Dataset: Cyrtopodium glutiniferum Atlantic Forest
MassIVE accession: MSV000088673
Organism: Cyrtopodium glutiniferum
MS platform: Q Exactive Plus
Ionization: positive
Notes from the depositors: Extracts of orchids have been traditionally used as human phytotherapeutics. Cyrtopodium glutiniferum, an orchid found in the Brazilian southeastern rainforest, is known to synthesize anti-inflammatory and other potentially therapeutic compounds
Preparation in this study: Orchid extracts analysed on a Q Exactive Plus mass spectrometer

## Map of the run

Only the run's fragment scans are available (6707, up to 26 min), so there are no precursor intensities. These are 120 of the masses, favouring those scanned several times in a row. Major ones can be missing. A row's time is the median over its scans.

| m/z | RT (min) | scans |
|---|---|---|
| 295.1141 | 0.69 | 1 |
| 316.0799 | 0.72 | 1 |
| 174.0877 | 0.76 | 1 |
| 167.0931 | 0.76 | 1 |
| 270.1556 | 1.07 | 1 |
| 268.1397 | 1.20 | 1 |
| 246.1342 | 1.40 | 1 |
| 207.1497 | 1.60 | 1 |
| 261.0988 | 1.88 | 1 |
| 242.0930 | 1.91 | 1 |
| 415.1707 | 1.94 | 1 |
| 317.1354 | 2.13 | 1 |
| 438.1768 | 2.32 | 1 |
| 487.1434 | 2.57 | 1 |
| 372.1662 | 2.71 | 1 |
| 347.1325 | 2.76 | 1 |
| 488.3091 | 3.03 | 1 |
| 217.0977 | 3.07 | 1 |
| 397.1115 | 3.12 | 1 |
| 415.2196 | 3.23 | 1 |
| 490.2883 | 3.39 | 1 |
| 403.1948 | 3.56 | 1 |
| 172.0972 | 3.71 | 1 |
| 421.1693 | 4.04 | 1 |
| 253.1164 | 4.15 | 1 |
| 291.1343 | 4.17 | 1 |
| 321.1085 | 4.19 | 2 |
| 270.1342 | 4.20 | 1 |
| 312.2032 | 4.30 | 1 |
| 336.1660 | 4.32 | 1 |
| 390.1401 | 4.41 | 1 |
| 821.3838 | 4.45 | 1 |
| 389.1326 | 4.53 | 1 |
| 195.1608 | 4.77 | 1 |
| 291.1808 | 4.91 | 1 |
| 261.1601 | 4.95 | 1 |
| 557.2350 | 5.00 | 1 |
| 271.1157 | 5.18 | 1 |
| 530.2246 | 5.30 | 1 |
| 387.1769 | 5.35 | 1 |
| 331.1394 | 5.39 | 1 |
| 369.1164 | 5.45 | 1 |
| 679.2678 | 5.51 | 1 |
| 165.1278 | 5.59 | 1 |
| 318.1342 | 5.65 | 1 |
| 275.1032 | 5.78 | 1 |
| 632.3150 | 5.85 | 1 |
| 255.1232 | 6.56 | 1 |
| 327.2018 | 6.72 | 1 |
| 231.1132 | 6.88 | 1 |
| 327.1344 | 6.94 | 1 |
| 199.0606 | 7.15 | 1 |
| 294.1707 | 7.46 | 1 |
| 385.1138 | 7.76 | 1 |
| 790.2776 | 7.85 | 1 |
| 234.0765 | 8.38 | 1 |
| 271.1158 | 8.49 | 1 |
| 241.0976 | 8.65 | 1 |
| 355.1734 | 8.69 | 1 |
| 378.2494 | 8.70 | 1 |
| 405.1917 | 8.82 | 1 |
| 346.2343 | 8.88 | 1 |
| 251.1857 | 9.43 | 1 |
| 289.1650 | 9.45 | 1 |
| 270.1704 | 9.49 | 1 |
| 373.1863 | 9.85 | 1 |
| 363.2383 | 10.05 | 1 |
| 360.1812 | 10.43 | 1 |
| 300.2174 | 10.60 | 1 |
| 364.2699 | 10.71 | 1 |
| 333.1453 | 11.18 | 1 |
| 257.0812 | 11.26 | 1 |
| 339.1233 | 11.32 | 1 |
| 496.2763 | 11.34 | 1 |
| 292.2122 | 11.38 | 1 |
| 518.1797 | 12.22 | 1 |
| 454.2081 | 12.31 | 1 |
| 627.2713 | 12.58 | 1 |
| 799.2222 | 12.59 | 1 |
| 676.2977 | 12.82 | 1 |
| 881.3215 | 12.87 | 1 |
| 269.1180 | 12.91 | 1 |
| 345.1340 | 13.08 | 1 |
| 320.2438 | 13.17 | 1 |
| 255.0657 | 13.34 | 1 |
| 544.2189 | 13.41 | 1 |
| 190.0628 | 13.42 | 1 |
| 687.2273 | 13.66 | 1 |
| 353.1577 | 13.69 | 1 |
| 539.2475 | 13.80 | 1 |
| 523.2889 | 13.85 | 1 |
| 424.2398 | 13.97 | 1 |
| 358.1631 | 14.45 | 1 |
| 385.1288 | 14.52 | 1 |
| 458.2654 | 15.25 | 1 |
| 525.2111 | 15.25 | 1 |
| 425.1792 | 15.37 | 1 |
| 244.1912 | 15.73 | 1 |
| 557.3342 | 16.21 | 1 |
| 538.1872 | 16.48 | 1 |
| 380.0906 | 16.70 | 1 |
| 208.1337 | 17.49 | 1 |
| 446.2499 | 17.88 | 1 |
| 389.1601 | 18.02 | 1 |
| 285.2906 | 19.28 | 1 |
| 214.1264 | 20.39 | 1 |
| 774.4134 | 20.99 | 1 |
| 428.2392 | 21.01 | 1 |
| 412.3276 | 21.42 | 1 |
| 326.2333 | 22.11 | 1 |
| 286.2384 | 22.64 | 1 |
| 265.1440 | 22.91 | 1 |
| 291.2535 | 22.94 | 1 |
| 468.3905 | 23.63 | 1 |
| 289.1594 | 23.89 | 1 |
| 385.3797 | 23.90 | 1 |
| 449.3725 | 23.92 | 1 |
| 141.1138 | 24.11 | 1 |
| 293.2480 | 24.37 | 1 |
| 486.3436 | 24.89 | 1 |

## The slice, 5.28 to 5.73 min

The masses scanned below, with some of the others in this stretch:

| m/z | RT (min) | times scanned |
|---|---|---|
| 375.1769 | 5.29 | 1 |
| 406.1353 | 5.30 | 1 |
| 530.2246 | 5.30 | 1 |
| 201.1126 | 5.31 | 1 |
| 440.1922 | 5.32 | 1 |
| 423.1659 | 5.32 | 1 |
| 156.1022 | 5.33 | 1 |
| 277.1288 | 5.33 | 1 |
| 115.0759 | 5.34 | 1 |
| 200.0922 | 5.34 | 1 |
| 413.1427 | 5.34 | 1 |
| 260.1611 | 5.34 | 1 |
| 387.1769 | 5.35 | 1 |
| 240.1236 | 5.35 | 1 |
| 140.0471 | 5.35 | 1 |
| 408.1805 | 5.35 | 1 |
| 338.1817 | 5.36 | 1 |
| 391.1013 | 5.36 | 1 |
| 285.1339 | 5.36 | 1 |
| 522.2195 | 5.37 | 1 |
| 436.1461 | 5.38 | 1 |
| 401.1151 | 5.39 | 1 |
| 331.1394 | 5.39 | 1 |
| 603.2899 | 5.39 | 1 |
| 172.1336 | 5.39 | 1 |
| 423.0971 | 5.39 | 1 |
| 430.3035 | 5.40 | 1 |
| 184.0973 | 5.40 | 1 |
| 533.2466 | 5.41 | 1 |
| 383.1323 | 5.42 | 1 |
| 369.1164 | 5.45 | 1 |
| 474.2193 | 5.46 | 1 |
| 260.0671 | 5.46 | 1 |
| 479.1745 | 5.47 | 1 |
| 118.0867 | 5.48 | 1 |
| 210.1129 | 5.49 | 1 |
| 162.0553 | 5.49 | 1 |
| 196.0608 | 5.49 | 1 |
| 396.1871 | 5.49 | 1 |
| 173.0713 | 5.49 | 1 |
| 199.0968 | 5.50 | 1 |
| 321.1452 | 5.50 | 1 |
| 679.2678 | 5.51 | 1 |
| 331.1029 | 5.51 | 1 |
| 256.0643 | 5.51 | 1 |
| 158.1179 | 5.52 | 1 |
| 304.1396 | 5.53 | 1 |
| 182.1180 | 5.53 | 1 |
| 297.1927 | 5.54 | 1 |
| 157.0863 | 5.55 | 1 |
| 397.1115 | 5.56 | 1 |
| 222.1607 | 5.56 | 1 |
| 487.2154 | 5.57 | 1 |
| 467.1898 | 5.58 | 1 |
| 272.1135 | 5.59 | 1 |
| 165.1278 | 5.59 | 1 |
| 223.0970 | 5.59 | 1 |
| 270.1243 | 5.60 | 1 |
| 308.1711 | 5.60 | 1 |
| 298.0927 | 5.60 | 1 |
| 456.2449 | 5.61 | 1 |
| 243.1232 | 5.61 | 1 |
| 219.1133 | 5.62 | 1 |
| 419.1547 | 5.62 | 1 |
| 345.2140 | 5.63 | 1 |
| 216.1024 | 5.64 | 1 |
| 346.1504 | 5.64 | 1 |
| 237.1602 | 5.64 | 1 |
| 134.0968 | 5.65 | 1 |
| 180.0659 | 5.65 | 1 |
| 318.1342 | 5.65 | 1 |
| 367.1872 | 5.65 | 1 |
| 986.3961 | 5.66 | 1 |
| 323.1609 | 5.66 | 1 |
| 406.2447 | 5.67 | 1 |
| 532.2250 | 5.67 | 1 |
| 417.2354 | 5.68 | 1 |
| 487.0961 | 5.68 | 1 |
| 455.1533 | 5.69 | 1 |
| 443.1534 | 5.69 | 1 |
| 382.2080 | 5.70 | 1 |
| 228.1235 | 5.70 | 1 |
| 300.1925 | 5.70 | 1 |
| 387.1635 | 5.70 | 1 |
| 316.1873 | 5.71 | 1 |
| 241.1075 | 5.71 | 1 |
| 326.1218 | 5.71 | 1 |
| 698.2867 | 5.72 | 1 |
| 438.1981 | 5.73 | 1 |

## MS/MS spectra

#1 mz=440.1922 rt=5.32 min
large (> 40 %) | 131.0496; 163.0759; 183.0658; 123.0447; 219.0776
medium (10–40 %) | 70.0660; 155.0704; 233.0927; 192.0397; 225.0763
Ion formula C21H30NO9+; adduct and structure open. Estimated probability 0.99.
Peak assignments:
- m/z 123.0447 C7H7O2+
- m/z 131.0496 C9H7O+
- m/z 155.0704 C8H11O3+
- m/z 163.0759 C10H11O2+
- m/z 183.0658 C9H11O4+
- m/z 225.0763 C11H13O5+

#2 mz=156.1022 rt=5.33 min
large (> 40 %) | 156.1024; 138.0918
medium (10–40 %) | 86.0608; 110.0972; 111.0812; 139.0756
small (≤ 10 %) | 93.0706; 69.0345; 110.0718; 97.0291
Ion formula C8H14NO2+; adduct and structure open. Estimated probability 0.99.
Ranked candidates:
- buta-1,2-dienyl 2-methylprop-2-enoate, C=C(C)C(=O)OC=C=CC as [M+NH4]+ (0.06)
- N-(2-methylprop-2-enoyl)butanamide, C=C(C)C(=O)NC(=O)CCC as [M+H]+ (0.06)
- none of these (0.88)
Peak assignments:
- m/z 69.0345 C4H5O+
- m/z 86.0608 C4H8NO+
- m/z 93.0706 C7H9+
- m/z 97.0291 C5H5O2+
- m/z 110.0972 C7H12N+
- m/z 111.0812 C7H11O+
- m/z 138.0918 C8H12NO+
- m/z 139.0756 C8H11O2+
- m/z 156.1024 precursor

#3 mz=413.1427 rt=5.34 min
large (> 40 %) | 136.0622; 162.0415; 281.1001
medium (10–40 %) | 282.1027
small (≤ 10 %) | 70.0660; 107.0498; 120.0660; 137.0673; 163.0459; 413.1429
Level 3: C15H20N6O8 | [M+H]+ | N6-Threonylcarbamoyladenosine or isomer | CC(O)C(NC(=O)Nc1ncnc2c1ncn2C1OC(CO)C(O)C1O)C(=O)O. Class: Nucleosides, nucleotides, and analogues > Purine nucleosides.
Peak assignments:
- m/z 120.0660 C4H10NO3+
- m/z 136.0622 C5H6N5+
- m/z 413.1429 precursor

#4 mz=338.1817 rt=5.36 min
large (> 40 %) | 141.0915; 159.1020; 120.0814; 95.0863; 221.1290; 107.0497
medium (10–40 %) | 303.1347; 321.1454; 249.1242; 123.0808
Ion formula C14H28NO8+; adduct and structure open. Estimated probability 0.98.
Peak assignments:
- m/z 95.0863 C7H11+
- m/z 107.0497 C7H7O+
- m/z 123.0808 C8H11O+
- m/z 141.0915 C8H13O2+
- m/z 159.1020 C8H15O3+

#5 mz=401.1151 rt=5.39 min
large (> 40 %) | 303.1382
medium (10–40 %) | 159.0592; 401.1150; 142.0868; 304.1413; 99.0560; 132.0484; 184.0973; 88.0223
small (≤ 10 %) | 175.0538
C13H26N2O8PS+; most likely C13H25N2O8PS as [M+H]+. No structure assigned. Estimated probability 0.99. Likely class: Carboxylic acids and derivatives.
Ranked candidates for C13H25N2O8PS [M+H]+:
- S-acetylphosphopantotheine, CC(=O)SCCNC(=O)CCNC(=O)C(O)C(C)(C)COP(=O)(O)O (0.61)
- none of these (0.39)
Peak assignments:
- m/z 88.0223 C3H6NS+
- m/z 99.0560 C4H7N2O+
- m/z 132.0484 C5H10NOS+
- m/z 142.0868 C7H12NO2+
- m/z 159.0592 C6H11N2OS+
- m/z 184.0973 C9H14NO3+
- m/z 303.1382 C13H23N2O4S+
- m/z 401.1150 precursor

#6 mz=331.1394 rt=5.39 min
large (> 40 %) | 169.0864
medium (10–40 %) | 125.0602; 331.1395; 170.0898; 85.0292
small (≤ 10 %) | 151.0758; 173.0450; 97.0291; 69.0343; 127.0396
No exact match. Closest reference: 2-methyl-3-[(2S,3R,4S,5S,6R)-3,4,5-trihydroxy-6-(hydroxymethyl)oxan-2-yl]oxypyran-4-one, Cc1occc(=O)c1OC1OC(CO)C(O)C(O)C1O ([M+H]+ 289.0918), shifted by +42.0470 (+C3H6). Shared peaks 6, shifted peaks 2. Likely C15H22O8, observed as [M+H]+. The link is tentative.
Peak assignments:
- m/z 69.0343 C4H5O+
- m/z 85.0292 C4H5O2+
- m/z 97.0291 C5H5O2+
- m/z 127.0396 C6H7O3+
- m/z 151.0758 C9H11O2+
- m/z 169.0864 C9H13O3+
- m/z 331.1395 precursor

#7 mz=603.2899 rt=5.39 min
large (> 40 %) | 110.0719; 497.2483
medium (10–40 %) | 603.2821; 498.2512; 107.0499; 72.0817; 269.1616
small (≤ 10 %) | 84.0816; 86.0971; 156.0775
C27H39N8O8+; most likely C27H38N8O8 as [M+H]+. No structure assigned. Estimated probability 0.94. Likely class: Polypeptides.
Peak assignments:
- m/z 72.0817 C4H10N+
- m/z 84.0816 C5H10N+
- m/z 86.0971 C5H12N+
- m/z 107.0499 C7H7O+
- m/z 110.0719 C5H8N3+
- m/z 156.0775 C6H10N3O2+
- m/z 497.2483 C20H33N8O7+

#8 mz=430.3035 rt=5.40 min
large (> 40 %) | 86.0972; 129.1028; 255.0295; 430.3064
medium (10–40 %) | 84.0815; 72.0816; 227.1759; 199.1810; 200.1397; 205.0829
C20H40N5O5+; most likely C20H39N5O5 as [M+H]+. No structure assigned. Estimated probability 0.93.
Peak assignments:
- m/z 72.0816 C4H10N+
- m/z 84.0815 C5H10N+
- m/z 86.0972 C5H12N+
- m/z 129.1028 C6H13N2O+
- m/z 199.1810 C11H23N2O+
- m/z 200.1397 C9H18N3O2+
- m/z 205.0829 C7H13N2O5+
- m/z 227.1759 C12H23N2O2+
- m/z 430.3064 precursor

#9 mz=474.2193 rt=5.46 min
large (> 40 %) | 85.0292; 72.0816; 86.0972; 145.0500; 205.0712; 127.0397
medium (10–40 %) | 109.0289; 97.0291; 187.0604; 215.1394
Ion formula C18H36NO13+; adduct and structure open. Estimated probability 0.99.
Peak assignments:
- m/z 85.0292 C4H5O2+
- m/z 97.0291 C5H5O2+
- m/z 109.0289 C6H5O2+
- m/z 127.0397 C6H7O3+
- m/z 145.0500 C6H9O4+
- m/z 187.0604 C8H11O5+
- m/z 205.0712 C8H13O6+

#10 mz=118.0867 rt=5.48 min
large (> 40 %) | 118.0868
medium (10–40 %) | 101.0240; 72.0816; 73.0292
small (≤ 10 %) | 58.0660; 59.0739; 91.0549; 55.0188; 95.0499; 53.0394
Ion formula C5H12NO2+; adduct and structure open. Estimated probability 0.96.
Peak assignments:
- m/z 53.0394 C4H5+
- m/z 55.0188 C3H3O+
- m/z 58.0660 C3H8N+
- m/z 72.0816 C4H10N+
- m/z 73.0292 C3H5O2+
- m/z 118.0868 precursor

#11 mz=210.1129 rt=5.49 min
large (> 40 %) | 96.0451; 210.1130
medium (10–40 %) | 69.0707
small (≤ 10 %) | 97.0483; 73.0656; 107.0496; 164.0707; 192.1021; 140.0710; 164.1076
Tentative composition C11H16NO3+. Estimated probability 0.58.
Ranked candidates for C11H15NO3 [M+H]+:
- 6-(4-oxo-1-pyridinyl)hexanoic acid, O=C(O)CCCCCn1ccc(=O)cc1 (0.11)
- 6-pyridin-3-yloxyhexanoic acid, O=C(O)CCCCCOc1cccnc1 (0.05)
- none of these (0.84)
Peak assignments:
- m/z 69.0707 C5H9+
- m/z 73.0656 C4H9O+
- m/z 96.0451 C5H6NO+
- m/z 107.0496 C7H7O+
- m/z 210.1130 precursor

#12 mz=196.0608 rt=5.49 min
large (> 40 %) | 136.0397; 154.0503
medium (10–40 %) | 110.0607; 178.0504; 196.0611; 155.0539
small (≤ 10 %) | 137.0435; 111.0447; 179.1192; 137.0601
C9H10NO4+; most likely C9H9NO4 as [M+H]+. No structure assigned. Estimated probability 1.00. Likely class: Benzene and substituted derivatives.
Ranked candidates for C9H9NO4 [M+H]+:
- 3-Acetamido-4-hydroxybenzoic acid, CC(=O)Nc1cc(C(=O)O)ccc1O (0.16)
- 4-acetamido-3-hydroxybenzoic acid, CC(=O)Nc1ccc(C(=O)O)cc1O (0.04)
- none of these (0.80)
Peak assignments:
- m/z 110.0607 C6H8NO+
- m/z 111.0447 C6H7O2+
- m/z 136.0397 C7H6NO2+
- m/z 137.0601 C8H9O2+
- m/z 154.0503 C7H8NO3+
- m/z 178.0504 C9H8NO3+
- m/z 196.0611 precursor

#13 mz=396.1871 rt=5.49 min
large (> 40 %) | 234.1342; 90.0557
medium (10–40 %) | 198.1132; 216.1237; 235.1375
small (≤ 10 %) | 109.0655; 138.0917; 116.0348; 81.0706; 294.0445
C16H30NO10+; most likely C16H29NO10 as [M+H]+. No structure assigned. Estimated probability 0.97. Likely class: Fatty Acyls.
Peak assignments:
- m/z 81.0706 C6H9+
- m/z 90.0557 C3H8NO2+
- m/z 109.0655 C7H9O+
- m/z 116.0348 C4H6NO3+
- m/z 138.0917 C8H12NO+
- m/z 198.1132 C10H16NO3+
- m/z 216.1237 C10H18NO4+
- m/z 234.1342 C10H20NO5+

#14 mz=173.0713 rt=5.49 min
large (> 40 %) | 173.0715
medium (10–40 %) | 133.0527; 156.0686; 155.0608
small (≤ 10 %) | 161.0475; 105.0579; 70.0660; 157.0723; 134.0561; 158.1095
C10H9N2O+; most likely C10H8N2O as [M+H]+. No structure assigned. Estimated probability 0.96.
Ranked candidates for C10H8N2O [M+H]+:
- 4-quinolylaldoxime, ON=Cc1ccnc2ccccc12 (0.10)
- none of these (0.90)
Peak assignments:
- m/z 105.0579 C7H7N+•
- m/z 133.0527 C8H7NO+•
- m/z 155.0608 C10H7N2+
- m/z 156.0686 C10H8N2+•
- m/z 173.0715 precursor

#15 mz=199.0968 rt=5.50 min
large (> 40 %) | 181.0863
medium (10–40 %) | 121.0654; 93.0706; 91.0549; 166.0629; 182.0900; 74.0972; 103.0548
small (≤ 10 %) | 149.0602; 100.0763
Ion formula C10H15O4+; adduct and structure open. Estimated probability 1.00. Likely class: Phenols. Possibly formed in the source.
Peak assignments:
- m/z 91.0549 C7H7+
- m/z 93.0706 C7H9+
- m/z 103.0548 C8H7+
- m/z 121.0654 C8H9O+
- m/z 149.0602 C9H9O2+
- m/z 166.0629 C9H10O3+•
- m/z 181.0863 C10H13O3+

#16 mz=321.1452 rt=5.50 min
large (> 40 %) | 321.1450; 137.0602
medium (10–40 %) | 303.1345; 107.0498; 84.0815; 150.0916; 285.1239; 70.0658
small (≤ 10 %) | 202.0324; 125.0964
Ion formula C16H21N2O5+; adduct and structure open. Estimated probability 0.99.
Peak assignments:
- m/z 70.0658 C4H8N+
- m/z 84.0815 C5H10N+
- m/z 107.0498 C7H7O+
- m/z 125.0964 C8H13O+
- m/z 137.0602 C8H9O2+
- m/z 150.0916 C9H12NO+
- m/z 321.1450 precursor

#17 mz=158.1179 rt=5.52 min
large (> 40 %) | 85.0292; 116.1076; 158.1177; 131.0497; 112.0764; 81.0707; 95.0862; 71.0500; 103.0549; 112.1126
Ion formula C8H16NO2+; adduct and structure open. Estimated probability 1.00.
Peak assignments:
- m/z 71.0500 C4H7O+
- m/z 81.0707 C6H9+
- m/z 85.0292 C4H5O2+
- m/z 95.0862 C7H11+
- m/z 112.0764 C6H10NO+
- m/z 112.1126 C7H14N+
- m/z 116.1076 C6H14NO+
- m/z 158.1177 precursor

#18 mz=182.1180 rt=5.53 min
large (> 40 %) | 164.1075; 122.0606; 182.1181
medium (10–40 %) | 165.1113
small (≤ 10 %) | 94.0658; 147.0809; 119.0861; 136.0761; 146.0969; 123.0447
C10H16NO2+; most likely C10H15NO2 as [M+H]+. No structure assigned. Estimated probability 0.85.
Peak assignments:
- m/z 94.0658 C6H8N+
- m/z 119.0861 C9H11+
- m/z 122.0606 C7H8NO+
- m/z 123.0447 C7H7O2+
- m/z 136.0761 C8H10NO+
- m/z 146.0969 C10H12N+
- m/z 147.0809 C10H11O+
- m/z 164.1075 C10H14NO+
- m/z 182.1181 precursor

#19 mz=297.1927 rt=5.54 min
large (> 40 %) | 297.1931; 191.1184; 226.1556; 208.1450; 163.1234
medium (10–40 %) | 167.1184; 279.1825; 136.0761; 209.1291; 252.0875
C14H25N4O3+; most likely C14H24N4O3 as [M+H]+. No structure assigned. Estimated probability 0.75.
Peak assignments:
- m/z 136.0761 C8H10NO+
- m/z 163.1234 C10H15N2+
- m/z 167.1184 C9H15N2O+
- m/z 191.1184 C11H15N2O+
- m/z 208.1450 C11H18N3O+
- m/z 209.1291 C11H17N2O2+
- m/z 226.1556 C11H20N3O2+
- m/z 279.1825 C14H23N4O2+
- m/z 297.1931 precursor

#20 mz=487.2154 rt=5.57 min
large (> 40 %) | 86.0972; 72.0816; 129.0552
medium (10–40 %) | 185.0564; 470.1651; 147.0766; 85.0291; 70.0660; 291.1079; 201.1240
Fragments with one fitting formula: 129.0552 C6H9O3+, 86.0972 C5H12N+, 85.0291 C4H5O2+, 72.0816 C4H10N+, 70.0660 C4H8N+. Possible markers: 86.0972 (leucine or isoleucine immonium), 70.0660 (proline immonium).

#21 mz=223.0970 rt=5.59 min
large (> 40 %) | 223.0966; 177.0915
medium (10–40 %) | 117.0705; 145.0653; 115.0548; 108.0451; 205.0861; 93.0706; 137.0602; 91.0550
C12H15O4+; most likely C12H14O4 as [M+H]+. No structure assigned. Estimated probability 0.94.
Peak assignments:
- m/z 91.0550 C7H7+
- m/z 93.0706 C7H9+
- m/z 115.0548 C9H7+
- m/z 117.0705 C9H9+
- m/z 137.0602 C8H9O2+
- m/z 145.0653 C10H9O+
- m/z 177.0915 C11H13O2+
- m/z 205.0861 C12H13O3+
- m/z 223.0966 precursor

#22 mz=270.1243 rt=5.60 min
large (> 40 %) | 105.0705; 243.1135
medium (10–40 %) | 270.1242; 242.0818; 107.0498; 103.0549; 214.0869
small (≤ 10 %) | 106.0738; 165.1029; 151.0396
Ion formula C15H16N3O2+; adduct and structure open. Estimated probability 0.99.
Peak assignments:
- m/z 103.0549 C8H7+
- m/z 105.0705 C8H9+
- m/z 107.0498 C7H7O+
- m/z 165.1029 C9H13N2O+
- m/z 214.0869 C13H12NO2+
- m/z 243.1135 C14H15N2O2+
- m/z 270.1242 precursor

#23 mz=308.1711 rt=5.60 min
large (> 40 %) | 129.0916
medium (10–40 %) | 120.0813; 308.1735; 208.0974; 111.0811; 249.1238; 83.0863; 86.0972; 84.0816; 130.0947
Ion formula C13H26NO7+; adduct and structure open. Estimated probability 0.99.
Peak assignments:
- m/z 83.0863 C6H11+
- m/z 111.0811 C7H11O+
- m/z 129.0916 C7H13O2+
- m/z 208.0974 C11H14NO3+
- m/z 308.1735 precursor

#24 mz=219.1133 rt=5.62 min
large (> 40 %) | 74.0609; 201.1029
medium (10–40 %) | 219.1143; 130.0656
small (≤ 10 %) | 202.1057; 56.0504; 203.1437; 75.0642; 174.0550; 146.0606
C12H15N2O2+; most likely C12H14N2O2 as [M+H]+. No structure assigned. Estimated probability 0.99.
Ranked candidates for C12H14N2O2 [M+H]+:
- 2-(2-hydroxyethylamino)-1-(1H-indol-3-yl)ethanone, O=C(CNCCO)c1c[nH]c2ccccc12 (0.37)
- none of these (0.63)
Peak assignments:
- m/z 56.0504 C3H6N+
- m/z 74.0609 C3H8NO+
- m/z 130.0656 C9H8N+
- m/z 201.1029 C12H13N2O+
- m/z 219.1143 precursor

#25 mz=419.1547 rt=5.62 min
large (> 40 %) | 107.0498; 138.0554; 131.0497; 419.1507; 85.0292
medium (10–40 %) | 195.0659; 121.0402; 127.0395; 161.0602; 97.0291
Tentative composition C17H24N4NaO7+. This ion alone may not settle the call. Estimated probability 0.74.
Peak assignments:
- m/z 85.0292 C4H5O2+
- m/z 97.0291 C5H5O2+
- m/z 107.0498 C7H7O+
- m/z 121.0402 C6H5N2O+
- m/z 127.0395 C6H7O3+
- m/z 131.0497 C9H7O+
- m/z 138.0554 C7H8NO2+
- m/z 161.0602 C10H9O2+

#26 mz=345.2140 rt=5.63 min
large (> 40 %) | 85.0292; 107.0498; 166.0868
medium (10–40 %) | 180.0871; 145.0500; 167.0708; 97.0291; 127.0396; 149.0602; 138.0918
Ranked ion formulas (unconfirmed): C15H29N4O5+, score 0.38. Fragments with one fitting formula: 145.0500 C6H9O4+, 138.0918 C8H12NO+, 127.0396 C6H7O3+, 107.0498 C7H7O+, 97.0291 C5H5O2+, 85.0292 C4H5O2+.

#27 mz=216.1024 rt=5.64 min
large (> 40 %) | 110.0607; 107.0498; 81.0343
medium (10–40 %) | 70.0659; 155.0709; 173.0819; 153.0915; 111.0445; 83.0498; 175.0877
C13H14NO2+; most likely C13H13NO2 as [M+H]+. No structure assigned. Estimated probability 0.97.
Peak assignments:
- m/z 70.0659 C4H8N+
- m/z 81.0343 C5H5O+
- m/z 83.0498 C5H7O+
- m/z 107.0498 C7H7O+
- m/z 110.0607 C6H8NO+
- m/z 111.0445 C6H7O2+

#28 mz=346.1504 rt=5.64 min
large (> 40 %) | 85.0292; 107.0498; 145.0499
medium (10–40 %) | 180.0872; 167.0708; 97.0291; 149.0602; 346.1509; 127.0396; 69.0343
Ion formula C15H24NO8+; adduct and structure open. Estimated probability 1.00. Likely class: Organooxygen compounds.
Peak assignments:
- m/z 69.0343 C4H5O+
- m/z 85.0292 C4H5O2+
- m/z 97.0291 C5H5O2+
- m/z 107.0498 C7H7O+
- m/z 127.0396 C6H7O3+
- m/z 145.0499 C6H9O4+
- m/z 149.0602 C9H9O2+
- m/z 167.0708 C9H11O3+
- m/z 180.0872 C6H14NO5+
- m/z 346.1509 precursor

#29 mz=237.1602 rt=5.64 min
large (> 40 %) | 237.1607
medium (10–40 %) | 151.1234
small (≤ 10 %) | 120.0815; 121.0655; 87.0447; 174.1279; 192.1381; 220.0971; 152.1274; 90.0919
Ion formula C13H21N2O2+; adduct and structure open. Estimated probability 0.98.
Peak assignments:
- m/z 87.0447 C4H7O2+
- m/z 90.0919 C4H12NO+
- m/z 120.0815 C8H10N+
- m/z 121.0655 C8H9O+
- m/z 151.1234 C9H15N2+
- m/z 174.1279 C12H16N+
- m/z 237.1607 precursor

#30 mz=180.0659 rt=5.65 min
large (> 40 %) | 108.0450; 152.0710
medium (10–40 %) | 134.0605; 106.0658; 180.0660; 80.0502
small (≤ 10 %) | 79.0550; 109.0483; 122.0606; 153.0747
Ion formula C9H10NO3+; adduct and structure open. Estimated probability 1.00.
Ranked candidates:
- 2-[2-formyl-5-(hydroxymethyl)pyrrol-1-yl]propanoic acid, CC(C(=O)O)n1c(C=O)ccc1CO as [M+H-H2O]+ (in silico) (0.17)
- CC1C(=O)OCc2ccc(C=O)n21 as [M+H]+ (0.04)
- none of these (0.79)
Peak assignments:
- m/z 79.0550 C6H7+
- m/z 80.0502 C5H6N+
- m/z 106.0658 C7H8N+
- m/z 108.0450 C6H6NO+
- m/z 122.0606 C7H8NO+
- m/z 134.0605 C8H8NO+
- m/z 152.0710 C8H10NO2+
- m/z 180.0660 precursor

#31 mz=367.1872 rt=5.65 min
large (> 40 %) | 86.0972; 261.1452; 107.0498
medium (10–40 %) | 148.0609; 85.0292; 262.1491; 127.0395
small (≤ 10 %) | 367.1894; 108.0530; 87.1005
C18H27N2O6+; most likely C18H26N2O6 as [M+H]+. No structure assigned. Estimated probability 0.94. Likely class: Carboxylic acids and derivatives.
Peak assignments:
- m/z 85.0292 C4H5O2+
- m/z 86.0972 C5H12N+
- m/z 107.0498 C7H7O+
- m/z 127.0395 C6H7O3+
- m/z 148.0609 C5H10NO4+
- m/z 261.1452 C11H21N2O5+
- m/z 367.1894 precursor

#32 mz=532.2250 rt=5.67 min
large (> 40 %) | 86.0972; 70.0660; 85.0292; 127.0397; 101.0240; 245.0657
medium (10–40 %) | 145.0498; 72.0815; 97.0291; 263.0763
Ion formula C20H38NO15+; adduct and structure open. Estimated probability 0.97.
Peak assignments:
- m/z 85.0292 C4H5O2+
- m/z 97.0291 C5H5O2+
- m/z 101.0240 C4H5O3+
- m/z 127.0397 C6H7O3+
- m/z 145.0498 C6H9O4+

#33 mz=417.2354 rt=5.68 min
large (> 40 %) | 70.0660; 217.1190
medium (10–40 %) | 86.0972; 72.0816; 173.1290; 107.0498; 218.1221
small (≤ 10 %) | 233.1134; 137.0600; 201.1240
C18H33N4O7+; most likely C18H32N4O7 as [M+H]+. No structure assigned. Estimated probability 0.97. Likely class: Polypeptides.
Ranked candidates for C18H32N4O7 [M+H]+:
- CC(C)C(N)C(=O)NC(C(=O)N1CCCC1C(=O)NC(C(=O)O)C(C)O)C(C)O (in silico) (0.15)
- none of these (0.85)
Peak assignments:
- m/z 70.0660 C4H8N+
- m/z 72.0816 C4H10N+
- m/z 86.0972 C5H12N+
- m/z 107.0498 C7H7O+
- m/z 137.0600 C8H9O2+
- m/z 173.1290 C8H17N2O2+
- m/z 201.1240 C9H17N2O3+
- m/z 217.1190 C9H17N2O4+

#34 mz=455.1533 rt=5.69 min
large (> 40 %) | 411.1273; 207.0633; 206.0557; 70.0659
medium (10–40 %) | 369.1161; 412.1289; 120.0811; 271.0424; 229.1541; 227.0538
Fragments with one fitting formula: 120.0811 C8H10N+, 70.0659 C4H8N+. Possible markers: 120.0811 (phenylalanine immonium), 70.0659 (proline immonium).

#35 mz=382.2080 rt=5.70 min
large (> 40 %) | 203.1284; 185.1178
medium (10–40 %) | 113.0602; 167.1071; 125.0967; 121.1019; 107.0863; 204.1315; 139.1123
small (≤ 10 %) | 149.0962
C16H32NO9+; most likely C16H28O9 as [M+NH4]+. No structure assigned. Estimated probability 0.98.
Peak assignments:
- m/z 107.0863 C8H11+
- m/z 113.0602 C6H9O2+
- m/z 121.1019 C9H13+
- m/z 125.0967 C8H13O+
- m/z 139.1123 C9H15O+
- m/z 149.0962 C10H13O+
- m/z 167.1071 C10H15O2+
- m/z 185.1178 C10H17O3+
- m/z 203.1284 C10H19O4+

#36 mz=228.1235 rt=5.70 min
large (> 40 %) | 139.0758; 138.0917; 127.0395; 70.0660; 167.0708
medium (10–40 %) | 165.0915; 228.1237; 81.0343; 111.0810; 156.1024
Ion formula C11H18NO4+; adduct and structure open. Estimated probability 0.99.
Peak assignments:
- m/z 70.0660 C4H8N+
- m/z 81.0343 C5H5O+
- m/z 111.0810 C7H11O+
- m/z 127.0395 C6H7O3+
- m/z 138.0917 C8H12NO+
- m/z 139.0758 C8H11O2+
- m/z 156.1024 C8H14NO2+
- m/z 165.0915 C10H13O2+
- m/z 167.0708 C9H11O3+
- m/z 228.1237 precursor

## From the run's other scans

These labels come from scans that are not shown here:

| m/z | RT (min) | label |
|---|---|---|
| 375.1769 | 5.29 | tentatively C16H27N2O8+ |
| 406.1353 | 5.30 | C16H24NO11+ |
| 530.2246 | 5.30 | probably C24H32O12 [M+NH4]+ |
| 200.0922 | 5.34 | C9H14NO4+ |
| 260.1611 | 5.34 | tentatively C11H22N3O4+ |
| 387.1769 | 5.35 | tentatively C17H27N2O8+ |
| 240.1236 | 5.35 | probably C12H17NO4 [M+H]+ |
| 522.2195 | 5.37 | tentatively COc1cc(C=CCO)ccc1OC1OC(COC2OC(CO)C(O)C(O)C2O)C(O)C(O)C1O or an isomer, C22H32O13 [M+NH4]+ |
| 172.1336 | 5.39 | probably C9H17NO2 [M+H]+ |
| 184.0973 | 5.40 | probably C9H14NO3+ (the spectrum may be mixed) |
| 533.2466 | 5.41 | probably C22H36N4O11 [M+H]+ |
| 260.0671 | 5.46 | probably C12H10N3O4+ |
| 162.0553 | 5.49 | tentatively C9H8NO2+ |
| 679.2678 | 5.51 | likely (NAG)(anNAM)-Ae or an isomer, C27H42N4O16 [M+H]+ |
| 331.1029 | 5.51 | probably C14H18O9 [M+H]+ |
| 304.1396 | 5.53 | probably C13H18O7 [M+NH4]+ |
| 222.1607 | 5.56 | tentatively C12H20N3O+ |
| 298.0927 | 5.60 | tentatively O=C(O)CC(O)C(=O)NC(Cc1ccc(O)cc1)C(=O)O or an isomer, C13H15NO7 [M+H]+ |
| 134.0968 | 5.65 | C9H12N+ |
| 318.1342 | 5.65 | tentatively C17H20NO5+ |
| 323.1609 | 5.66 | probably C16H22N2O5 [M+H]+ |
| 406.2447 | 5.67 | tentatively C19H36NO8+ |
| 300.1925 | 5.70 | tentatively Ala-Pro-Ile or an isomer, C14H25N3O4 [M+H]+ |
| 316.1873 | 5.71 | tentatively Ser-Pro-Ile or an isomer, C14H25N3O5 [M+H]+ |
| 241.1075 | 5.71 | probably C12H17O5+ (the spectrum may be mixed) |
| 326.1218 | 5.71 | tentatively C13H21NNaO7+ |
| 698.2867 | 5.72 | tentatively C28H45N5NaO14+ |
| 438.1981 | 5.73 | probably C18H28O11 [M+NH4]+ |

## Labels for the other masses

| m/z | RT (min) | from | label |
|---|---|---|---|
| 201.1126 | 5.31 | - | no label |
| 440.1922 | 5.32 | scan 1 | C21H30NO9+ |
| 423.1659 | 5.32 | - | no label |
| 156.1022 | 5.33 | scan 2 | C8H14NO2+ |
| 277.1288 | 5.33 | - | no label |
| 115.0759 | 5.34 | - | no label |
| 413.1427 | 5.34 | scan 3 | tentatively N6-Threonylcarbamoyladenosine or an isomer, C15H20N6O8 [M+H]+ |
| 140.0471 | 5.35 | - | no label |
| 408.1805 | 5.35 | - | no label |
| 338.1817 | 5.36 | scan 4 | C14H28NO8+ |
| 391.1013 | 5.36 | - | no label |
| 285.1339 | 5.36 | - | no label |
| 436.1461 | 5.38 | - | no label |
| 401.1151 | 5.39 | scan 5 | probably C13H25N2O8PS [M+H]+ |
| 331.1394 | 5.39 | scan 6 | probably C15H22O8 [M+H]+ |
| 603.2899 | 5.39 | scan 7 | probably C27H38N8O8 [M+H]+ |
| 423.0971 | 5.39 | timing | probably [M+Na]+ of the molecule that gives 401.1151 (C13H25N2O8PS) |
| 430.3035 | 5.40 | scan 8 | probably C20H39N5O5 [M+H]+ |
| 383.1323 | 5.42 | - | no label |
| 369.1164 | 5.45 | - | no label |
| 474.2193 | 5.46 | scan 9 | C18H36NO13+ |
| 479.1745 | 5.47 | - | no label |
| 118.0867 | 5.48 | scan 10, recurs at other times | C5H12NO2+ (perhaps background, or a peak's tail) |
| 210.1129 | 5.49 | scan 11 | tentatively C11H16NO3+ |
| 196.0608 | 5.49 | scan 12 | probably C9H9NO4 [M+H]+ |
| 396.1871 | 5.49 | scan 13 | probably C16H29NO10 [M+H]+ |
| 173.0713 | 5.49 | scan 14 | probably C10H8N2O [M+H]+ |
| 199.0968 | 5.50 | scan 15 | C10H15O4+ |
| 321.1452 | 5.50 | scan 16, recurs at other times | C16H21N2O5+ (perhaps background, or a peak's tail) |
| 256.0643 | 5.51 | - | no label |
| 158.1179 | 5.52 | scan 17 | C8H16NO2+ |
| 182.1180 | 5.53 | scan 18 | probably C10H15NO2 [M+H]+ |
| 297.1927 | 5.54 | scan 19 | probably C14H24N4O3 [M+H]+ |
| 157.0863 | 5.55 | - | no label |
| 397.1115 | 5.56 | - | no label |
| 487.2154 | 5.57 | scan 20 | no label |
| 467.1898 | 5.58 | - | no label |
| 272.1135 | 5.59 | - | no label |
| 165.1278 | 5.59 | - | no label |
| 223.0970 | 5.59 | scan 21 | probably C12H14O4 [M+H]+ |
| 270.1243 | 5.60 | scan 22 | C15H16N3O2+ |
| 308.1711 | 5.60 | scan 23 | C13H26NO7+ |
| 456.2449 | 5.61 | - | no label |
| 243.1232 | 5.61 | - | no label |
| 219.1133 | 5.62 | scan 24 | probably C12H14N2O2 [M+H]+ |
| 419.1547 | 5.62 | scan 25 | tentatively C17H24N4NaO7+ |
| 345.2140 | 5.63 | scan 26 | no label |
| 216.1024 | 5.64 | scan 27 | probably C13H13NO2 [M+H]+ |
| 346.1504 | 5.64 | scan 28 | C15H24NO8+ |
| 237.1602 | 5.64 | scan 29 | C13H21N2O2+ |
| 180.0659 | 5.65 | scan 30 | C9H10NO3+ |
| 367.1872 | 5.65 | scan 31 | probably C18H26N2O6 [M+H]+ |
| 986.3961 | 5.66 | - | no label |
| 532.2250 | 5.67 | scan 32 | C20H38NO15+ |
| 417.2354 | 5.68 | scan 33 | probably C18H32N4O7 [M+H]+ |
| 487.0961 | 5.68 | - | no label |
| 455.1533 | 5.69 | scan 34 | no label |
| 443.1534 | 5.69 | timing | probably [M+Na]+ of the molecule that gives 438.1981 (C18H28O11) |
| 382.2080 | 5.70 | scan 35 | probably C16H28O9 [M+NH4]+ |
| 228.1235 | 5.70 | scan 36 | C11H18NO4+ |
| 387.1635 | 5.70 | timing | probably [M+Na]+ of the molecule that gives 382.2080 (C16H28O9) |

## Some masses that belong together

- At 5.39 min, 2 masses probably come from one molecule, C13H25N2O8PS: 401.1151 [M+H]+ and 423.0971 [M+Na]+.
- At 5.70 min, 2 masses probably come from one molecule, C16H28O9: 382.2080 [M+NH4]+ and 387.1635 [M+Na]+.
- At 5.73 min, 2 masses probably come from one molecule, C18H28O11: 438.1981 [M+NH4]+ and 443.1534 [M+Na]+.